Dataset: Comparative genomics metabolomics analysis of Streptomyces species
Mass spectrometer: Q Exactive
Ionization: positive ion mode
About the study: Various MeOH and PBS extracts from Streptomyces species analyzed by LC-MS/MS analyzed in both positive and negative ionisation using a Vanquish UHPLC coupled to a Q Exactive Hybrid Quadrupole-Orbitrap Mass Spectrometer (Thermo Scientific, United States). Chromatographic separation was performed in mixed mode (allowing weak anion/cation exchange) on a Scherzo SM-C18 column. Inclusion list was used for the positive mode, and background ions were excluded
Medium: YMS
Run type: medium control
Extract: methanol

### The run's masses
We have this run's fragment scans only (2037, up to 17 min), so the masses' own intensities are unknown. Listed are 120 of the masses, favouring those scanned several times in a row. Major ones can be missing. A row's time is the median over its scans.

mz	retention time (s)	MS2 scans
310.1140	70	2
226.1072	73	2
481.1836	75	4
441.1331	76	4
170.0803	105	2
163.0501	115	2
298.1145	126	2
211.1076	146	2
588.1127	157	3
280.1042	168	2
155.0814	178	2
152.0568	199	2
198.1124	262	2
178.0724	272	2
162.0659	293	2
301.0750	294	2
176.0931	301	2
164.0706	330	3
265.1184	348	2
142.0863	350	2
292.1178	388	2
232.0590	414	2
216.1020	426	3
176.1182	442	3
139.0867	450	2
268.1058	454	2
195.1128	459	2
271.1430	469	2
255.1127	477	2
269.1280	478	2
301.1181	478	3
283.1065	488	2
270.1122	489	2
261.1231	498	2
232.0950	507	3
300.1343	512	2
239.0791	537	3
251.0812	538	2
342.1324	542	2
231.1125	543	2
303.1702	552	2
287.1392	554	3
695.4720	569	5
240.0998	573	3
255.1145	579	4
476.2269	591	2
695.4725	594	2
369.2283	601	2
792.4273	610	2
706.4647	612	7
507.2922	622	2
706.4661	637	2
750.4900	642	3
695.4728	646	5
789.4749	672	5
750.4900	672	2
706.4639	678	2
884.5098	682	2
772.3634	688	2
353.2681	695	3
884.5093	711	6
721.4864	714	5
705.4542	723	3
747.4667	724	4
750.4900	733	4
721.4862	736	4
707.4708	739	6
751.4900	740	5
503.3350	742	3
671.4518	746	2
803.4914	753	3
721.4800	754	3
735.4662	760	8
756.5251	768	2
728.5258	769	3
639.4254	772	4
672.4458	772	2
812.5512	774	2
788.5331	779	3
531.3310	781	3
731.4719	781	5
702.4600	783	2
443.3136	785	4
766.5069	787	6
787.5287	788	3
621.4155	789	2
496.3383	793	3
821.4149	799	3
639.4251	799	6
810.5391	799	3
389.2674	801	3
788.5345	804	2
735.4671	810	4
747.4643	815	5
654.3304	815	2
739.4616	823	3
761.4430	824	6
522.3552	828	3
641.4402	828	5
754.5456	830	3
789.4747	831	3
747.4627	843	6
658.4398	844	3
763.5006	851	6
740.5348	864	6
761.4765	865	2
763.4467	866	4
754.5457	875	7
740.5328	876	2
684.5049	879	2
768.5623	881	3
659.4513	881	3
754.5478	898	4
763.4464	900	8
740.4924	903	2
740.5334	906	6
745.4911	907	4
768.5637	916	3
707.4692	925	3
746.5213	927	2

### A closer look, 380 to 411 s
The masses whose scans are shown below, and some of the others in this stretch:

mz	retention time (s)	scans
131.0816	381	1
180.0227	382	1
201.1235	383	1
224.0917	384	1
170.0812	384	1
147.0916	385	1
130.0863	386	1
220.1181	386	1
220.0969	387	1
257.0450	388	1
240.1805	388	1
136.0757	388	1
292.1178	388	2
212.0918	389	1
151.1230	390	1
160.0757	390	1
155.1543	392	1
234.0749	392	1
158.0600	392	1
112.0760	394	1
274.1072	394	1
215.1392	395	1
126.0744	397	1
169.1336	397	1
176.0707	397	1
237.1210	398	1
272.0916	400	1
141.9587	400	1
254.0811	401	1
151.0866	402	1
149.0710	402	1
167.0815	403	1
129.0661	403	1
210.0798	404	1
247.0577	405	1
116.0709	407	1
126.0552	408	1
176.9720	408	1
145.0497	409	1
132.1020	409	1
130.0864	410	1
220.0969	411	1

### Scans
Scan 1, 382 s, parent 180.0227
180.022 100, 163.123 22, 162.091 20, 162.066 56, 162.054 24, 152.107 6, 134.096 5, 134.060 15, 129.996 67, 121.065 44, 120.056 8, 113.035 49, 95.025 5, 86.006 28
By mass alone: 120.056 C6H6N3+, 95.025 C4H3N2O+. No formula scored well. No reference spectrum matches.

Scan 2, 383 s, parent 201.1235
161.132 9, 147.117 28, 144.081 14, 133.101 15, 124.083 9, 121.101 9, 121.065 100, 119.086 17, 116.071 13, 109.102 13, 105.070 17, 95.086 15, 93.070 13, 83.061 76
Composition C9H17N2O3+; not identified further. A better scan would help confirm this.
Peaks:
- 121.065 = C8H9O+
- 116.071 = C5H10NO2+ (loss of C4H7NO)
- 109.102 = C8H13+ (loss of CH4N2O3)
- 105.070 = C8H9+
- 95.086 = C7H11+
- 93.070 = C7H9+
- 83.061 = C4H7N2+

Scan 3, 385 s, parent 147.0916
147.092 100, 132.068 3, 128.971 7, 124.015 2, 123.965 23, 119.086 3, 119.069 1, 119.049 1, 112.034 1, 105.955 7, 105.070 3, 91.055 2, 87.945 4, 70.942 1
Best ion formula, uncertain: C9H11N2+. A better scan would help confirm this.

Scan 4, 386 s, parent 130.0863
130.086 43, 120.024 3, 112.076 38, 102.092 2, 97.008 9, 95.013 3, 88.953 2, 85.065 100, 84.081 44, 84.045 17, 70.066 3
Likely formula C6H11NO2 ([M+H]+, ion C6H12NO2+).
Peaks:
- 130.086 = C6H12NO2+ (precursor)
- 112.076 = C6H10NO+ (loss of H2O)
- 85.065 = C5H9O+ (loss of CH3NO)
- 84.081 = C5H10N+ (loss of CH2O2)
- 84.045 = C4H6NO+ (loss of C2H6O)

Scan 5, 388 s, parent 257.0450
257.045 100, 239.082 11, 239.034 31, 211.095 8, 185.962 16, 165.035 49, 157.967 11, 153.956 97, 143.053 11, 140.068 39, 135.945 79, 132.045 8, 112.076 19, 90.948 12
Precursor loses H2O to 239.034. By mass alone: 112.076 C6H10NO+. No formula scored well. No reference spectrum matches.

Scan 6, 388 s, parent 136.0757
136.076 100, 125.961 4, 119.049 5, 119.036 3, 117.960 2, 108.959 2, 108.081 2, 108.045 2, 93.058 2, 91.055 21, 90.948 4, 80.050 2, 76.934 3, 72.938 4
Composition C8H10NO+; not identified further.
Peaks:
- 136.076 = C8H10NO+ (precursor)
- 119.049 = C8H7O+ (loss of NH3)
- 108.081 = C7H10N+ (loss of CO)
- 108.045 = C6H6NO+ (loss of C2H4)
- 91.055 = C7H7+ (loss of CH3NO)
- 80.050 = C5H6N+ (loss of C3H4O)

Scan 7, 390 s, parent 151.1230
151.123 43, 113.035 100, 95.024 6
No formula scored well. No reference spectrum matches.

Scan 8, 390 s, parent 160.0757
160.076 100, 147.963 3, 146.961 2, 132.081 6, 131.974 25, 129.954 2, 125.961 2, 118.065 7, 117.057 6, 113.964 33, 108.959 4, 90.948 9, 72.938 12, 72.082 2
Likely formula C10H9NO ([M+H]+, ion C10H10NO+).

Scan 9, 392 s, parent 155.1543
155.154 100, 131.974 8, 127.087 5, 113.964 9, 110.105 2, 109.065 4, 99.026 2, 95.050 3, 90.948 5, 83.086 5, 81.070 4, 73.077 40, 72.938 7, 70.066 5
Composition C9H19N2+; not identified further. Class: Organonitrogen compounds.
Peaks:
- 155.154 = C9H19N2+ (precursor)
- 83.086 = C6H11+ (loss of C3H8N2)
- 81.070 = C6H9+ (loss of C3H10N2)
- 73.077 = C3H9N2+ (loss of C6H10)
- 70.066 = C4H8N+ (loss of C5H11N)

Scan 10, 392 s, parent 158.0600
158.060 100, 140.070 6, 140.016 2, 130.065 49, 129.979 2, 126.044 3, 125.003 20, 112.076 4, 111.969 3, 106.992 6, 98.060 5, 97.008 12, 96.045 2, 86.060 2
Composition C10H8NO+; not identified further.

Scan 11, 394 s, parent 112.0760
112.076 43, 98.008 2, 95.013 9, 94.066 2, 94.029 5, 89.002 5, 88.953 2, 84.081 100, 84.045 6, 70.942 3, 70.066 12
Likely formula C6H9NO ([M+H]+, ion C6H10NO+).
Peaks:
- 112.076 = C6H10NO+ (precursor)
- 84.081 = C5H10N+ (loss of CO)
- 84.045 = C4H6NO+ (loss of C2H4)
- 70.066 = C4H8N+ (loss of C2H2O)

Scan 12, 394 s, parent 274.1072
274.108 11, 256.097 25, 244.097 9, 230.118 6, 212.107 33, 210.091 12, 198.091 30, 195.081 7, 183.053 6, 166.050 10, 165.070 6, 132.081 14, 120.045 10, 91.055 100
Likely formula C15H15NO4 ([M+H]+, ion C15H16NO4+).
Peaks:
- 274.108 = C15H16NO4+ (precursor)
- 256.097 = C15H14NO3+ (loss of H2O)
- 244.097 = C14H14NO3+ (loss of CH2O)
- 230.118 = C14H16NO2+ (loss of CO2)
- 212.107 = C14H14NO+ (loss of CH2O3)
- 210.091 = C14H12NO+ (loss of CH2O2 + H2O)
- 198.091 = C13H12NO+ (loss of C2H4O3)
- 195.081 = C14H11O+ (loss of CH5NO3)
- 166.050 = C8H8NO3+
- 165.070 = C13H9+
- 132.081 = C9H10N+
- 120.045 = C7H6NO+
- 91.055 = C7H7+

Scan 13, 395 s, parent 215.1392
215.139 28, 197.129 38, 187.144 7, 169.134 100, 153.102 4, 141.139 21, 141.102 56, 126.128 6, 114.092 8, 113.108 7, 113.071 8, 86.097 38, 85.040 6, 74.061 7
Likely formula C10H18N2O3 ([M+H]+, ion C10H19N2O3+).
Possible structures for C10H18N2O3 [M+H]+ (probability):
- CC(C)CC1NC(=O)C(C(C)O)NC1=O: 0.23
- 3-butan-2-yl-6-(1-hydroxyethyl)piperazine-2,5-dione, CCC(C)C1NC(=O)C(C(C)O)NC1=O (in silico): 0.10
- CC(C)CC1NC(C(C)C(=O)O)NC1=O: 0.03
- none of these: 0.64
Peaks:
- 215.139 = C10H19N2O3+ (precursor)
- 197.129 = C10H17N2O2+ (loss of H2O)
- 187.144 = C9H19N2O2+ (loss of CO)
- 169.134 = C9H17N2O+ (loss of CH2O2)
- 153.102 = C8H13N2O+ (loss of C2H6O2)
- 141.139 = C8H17N2+ (loss of C2H2O3)
- 141.102 = C7H13N2O+ (loss of C3H6O2)
- 126.128 = C8H16N+ (loss of C2H3NO3)
- 114.092 = C6H12NO+
- 113.108 = C6H13N2+
- 113.071 = C5H9N2O+
- 86.097 = C5H12N+
- 85.040 = C3H5N2O+
- 74.061 = C3H8NO+

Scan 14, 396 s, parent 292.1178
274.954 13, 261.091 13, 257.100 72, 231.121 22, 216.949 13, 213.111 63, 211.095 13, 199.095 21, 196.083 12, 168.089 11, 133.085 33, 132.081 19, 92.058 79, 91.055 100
Composition C15H18NO5+; not identified further. A better scan would help confirm this.

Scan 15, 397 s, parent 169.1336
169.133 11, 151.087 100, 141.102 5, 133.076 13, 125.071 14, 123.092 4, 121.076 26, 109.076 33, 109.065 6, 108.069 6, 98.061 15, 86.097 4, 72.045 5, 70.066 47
Best ion formula, uncertain: C9H17N2O+. Possibly formed in the source.
Peaks:
- 169.133 = C9H17N2O+ (precursor)
- 141.102 = C7H13N2O+ (loss of C2H4)
- 125.071 = C6H9N2O+ (loss of C3H8)
- 121.076 = C7H9N2+
- 109.076 = C6H9N2+ (loss of C3H8O)
- 109.065 = C7H9O+ (loss of C2H8N2)
- 98.061 = C5H8NO+ (loss of C4H9N)
- 86.097 = C5H12N+ (loss of C4H5NO)
- 72.045 = C3H6NO+ (loss of C6H11N)
- 70.066 = C4H8N+ (loss of C5H9NO)

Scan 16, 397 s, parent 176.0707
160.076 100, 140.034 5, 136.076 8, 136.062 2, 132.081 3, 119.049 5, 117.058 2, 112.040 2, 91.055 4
Composition C10H10NO2+; not identified further.

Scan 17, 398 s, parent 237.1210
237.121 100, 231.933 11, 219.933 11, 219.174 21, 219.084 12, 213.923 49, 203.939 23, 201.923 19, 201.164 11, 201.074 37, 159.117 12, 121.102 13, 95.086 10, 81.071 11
Elutes with scan 13, and the two masses fit one molecule, C10H18N2O3, as [M+H]+ there and [M+Na]+ here. The ion is then C10H18N2NaO3+.

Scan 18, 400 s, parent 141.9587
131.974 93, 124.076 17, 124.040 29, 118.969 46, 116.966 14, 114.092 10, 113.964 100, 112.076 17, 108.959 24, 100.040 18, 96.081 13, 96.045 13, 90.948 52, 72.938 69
Reads as inorganic or metal-containing ion.

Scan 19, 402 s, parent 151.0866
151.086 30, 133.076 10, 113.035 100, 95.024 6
Composition C8H11N2O+; not identified further. Some main peaks are unassigned, so the spectrum may be mixed.

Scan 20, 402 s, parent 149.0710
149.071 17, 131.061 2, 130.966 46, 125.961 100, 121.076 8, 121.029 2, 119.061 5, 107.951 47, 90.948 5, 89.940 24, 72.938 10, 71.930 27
Composition C8H9N2O+; not identified further. Another ion of the same compound would help confirm this. Some main peaks are unassigned, so the spectrum may be mixed.

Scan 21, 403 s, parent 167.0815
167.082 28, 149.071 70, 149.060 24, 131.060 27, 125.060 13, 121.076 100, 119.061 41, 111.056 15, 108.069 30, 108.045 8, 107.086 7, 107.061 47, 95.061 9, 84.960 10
Composition C8H11N2O2+; not identified further.
Possible structures (probability):
- 5,7,8,9-tetrahydrooxepino[3,4-b]pyrazin-8-ol, OC1COCc2nccnc2C1 as [M+H]+: 0.29
- [(7S)-7,8-dihydro-5H-pyrano[3,4-b]pyrazin-7-yl]methanol, OCC1Cc2nccnc2CO1 as [M+H]+: 0.16
- 3-[3-(hydroxymethyl)pyrazin-2-yl]propane-1,2-diol, OCc1nccnc1CC(O)CO as [M+H-H2O]+: 0.03
- none of these: 0.52
Peaks:
- 167.082 = C8H11N2O2+ (precursor)
- 149.071 = C8H9N2O+ (loss of H2O)
- 131.060 = C8H7N2+ (loss of 2 H2O)
- 125.060 = C7H9O2+ (loss of CH2N2)
- 121.076 = C7H9N2+ (loss of CH2O2)
- 119.061 = C7H7N2+ (loss of CH4O2)
- 111.056 = C5H7N2O+ (loss of C3H4O)
- 108.069 = C6H8N2+•
- 108.045 = C6H6NO+ (loss of C2H5NO)
- 107.061 = C6H7N2+ (loss of C2H4O2)
- 95.061 = C5H7N2+ (loss of C3H4O2)

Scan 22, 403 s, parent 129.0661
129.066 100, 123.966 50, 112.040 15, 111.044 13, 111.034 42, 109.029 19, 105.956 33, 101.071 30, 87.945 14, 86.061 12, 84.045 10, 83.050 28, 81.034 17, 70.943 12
Composition C5H9N2O2+; not identified further.

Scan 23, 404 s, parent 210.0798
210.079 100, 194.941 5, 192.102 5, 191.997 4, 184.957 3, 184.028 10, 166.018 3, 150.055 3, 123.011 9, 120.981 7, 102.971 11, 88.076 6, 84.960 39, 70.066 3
Best ion formula, uncertain: C7H16NO4S+.

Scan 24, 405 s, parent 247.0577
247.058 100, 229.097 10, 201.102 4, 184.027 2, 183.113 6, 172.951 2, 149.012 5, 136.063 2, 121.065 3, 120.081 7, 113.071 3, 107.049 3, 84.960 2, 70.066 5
By mass alone: 121.065 C8H9O+, 113.071 C5H9N2O+, 107.049 C7H7O+. No formula scored well. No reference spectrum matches.

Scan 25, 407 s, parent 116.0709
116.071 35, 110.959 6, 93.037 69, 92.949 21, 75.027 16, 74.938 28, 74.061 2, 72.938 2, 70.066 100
[M+H]+ of C5H9NO2, probably Proline, O=C(O)C1CCCN1.

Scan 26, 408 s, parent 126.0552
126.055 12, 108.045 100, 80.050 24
Likely formula C6H7NO2 ([M+H]+, ion C6H8NO2+).
Peaks:
- 126.055 = C6H8NO2+ (precursor)
- 108.045 = C6H6NO+ (loss of H2O)
- 80.050 = C5H6N+ (loss of CH2O2)

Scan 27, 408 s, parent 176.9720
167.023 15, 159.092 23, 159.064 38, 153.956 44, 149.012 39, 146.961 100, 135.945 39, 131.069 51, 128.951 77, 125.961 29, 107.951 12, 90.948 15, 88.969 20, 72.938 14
Probably not a sample metabolite as such: iron adduct ion, FeC4H6N2ONa+.

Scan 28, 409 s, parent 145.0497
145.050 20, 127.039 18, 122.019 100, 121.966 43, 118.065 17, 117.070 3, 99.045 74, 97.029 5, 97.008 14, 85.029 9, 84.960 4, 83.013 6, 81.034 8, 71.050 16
Composition C6H9O4+; not identified further. Some main peaks are unassigned, so the spectrum may be mixed.

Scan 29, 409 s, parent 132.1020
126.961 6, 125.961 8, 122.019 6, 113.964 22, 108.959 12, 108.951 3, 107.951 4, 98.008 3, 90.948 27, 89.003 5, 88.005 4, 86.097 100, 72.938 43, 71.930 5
[M+H]+ of C6H13NO2; a weak lead is Leucine, CC(C)CC(N)C(=O)O or something close to it.

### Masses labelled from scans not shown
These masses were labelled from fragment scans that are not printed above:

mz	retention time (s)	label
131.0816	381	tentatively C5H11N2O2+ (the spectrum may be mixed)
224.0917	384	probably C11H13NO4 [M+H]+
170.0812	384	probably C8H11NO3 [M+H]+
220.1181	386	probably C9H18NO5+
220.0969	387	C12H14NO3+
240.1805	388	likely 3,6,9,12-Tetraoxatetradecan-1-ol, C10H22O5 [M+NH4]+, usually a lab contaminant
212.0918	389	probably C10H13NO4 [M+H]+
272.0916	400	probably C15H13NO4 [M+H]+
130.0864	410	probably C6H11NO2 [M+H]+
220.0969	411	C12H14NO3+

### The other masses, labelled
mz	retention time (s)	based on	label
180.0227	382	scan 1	not assigned
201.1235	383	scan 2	probably C9H17N2O3+
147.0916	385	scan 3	tentatively C9H11N2+
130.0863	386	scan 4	probably C6H11NO2 [M+H]+
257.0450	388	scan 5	not assigned
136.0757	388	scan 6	C8H10NO+
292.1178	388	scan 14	probably C15H18NO5+
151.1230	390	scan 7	not assigned
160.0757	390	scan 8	probably C10H9NO [M+H]+
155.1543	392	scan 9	C9H19N2+
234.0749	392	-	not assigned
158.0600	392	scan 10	probably C10H8NO+
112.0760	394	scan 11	probably C6H9NO [M+H]+
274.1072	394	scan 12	probably C15H15NO4 [M+H]+
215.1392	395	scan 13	probably C10H18N2O3 [M+H]+
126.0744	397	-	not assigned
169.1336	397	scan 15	tentatively C9H17N2O+
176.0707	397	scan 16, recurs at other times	probably C10H10NO2+ (perhaps background, or a peak's tail)
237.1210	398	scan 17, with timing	probably [M+Na]+ of the molecule that gives 215.1392 (C10H18N2O3)
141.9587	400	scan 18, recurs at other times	probably an inorganic or metal-containing ion (perhaps background, or a peak's tail)
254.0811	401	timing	probably [M+H-H2O]+ of the molecule that gives 272.0916 (C15H13NO4)
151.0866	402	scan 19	probably C8H11N2O+ (the spectrum may be mixed)
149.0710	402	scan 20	probably C8H9N2O+ (the spectrum may be mixed)
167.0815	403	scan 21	C8H11N2O2+
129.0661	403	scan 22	probably C5H9N2O2+
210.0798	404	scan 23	tentatively C7H16NO4S+
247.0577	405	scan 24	not assigned
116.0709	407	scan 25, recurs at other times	likely Proline, C5H9NO2 [M+H]+ (perhaps background, or a peak's tail)
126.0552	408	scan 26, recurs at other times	probably C6H7NO2 [M+H]+ (perhaps background, or a peak's tail)
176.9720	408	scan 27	probably an iron adduct ion
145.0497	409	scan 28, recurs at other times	probably C6H9O4+ (the spectrum may be mixed) (perhaps background, or a peak's tail)
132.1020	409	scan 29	tentatively Leucine or an isomer, C6H13NO2 [M+H]+

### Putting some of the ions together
- At 395 s, 2 masses probably come from one molecule, C10H18N2O3: 215.1392 [M+H]+ and 237.1210 [M+Na]+.
- At 400 s, 2 masses probably come from one molecule, C15H13NO4: 272.0916 [M+H]+ and 254.0811 [M+H-H2O]+.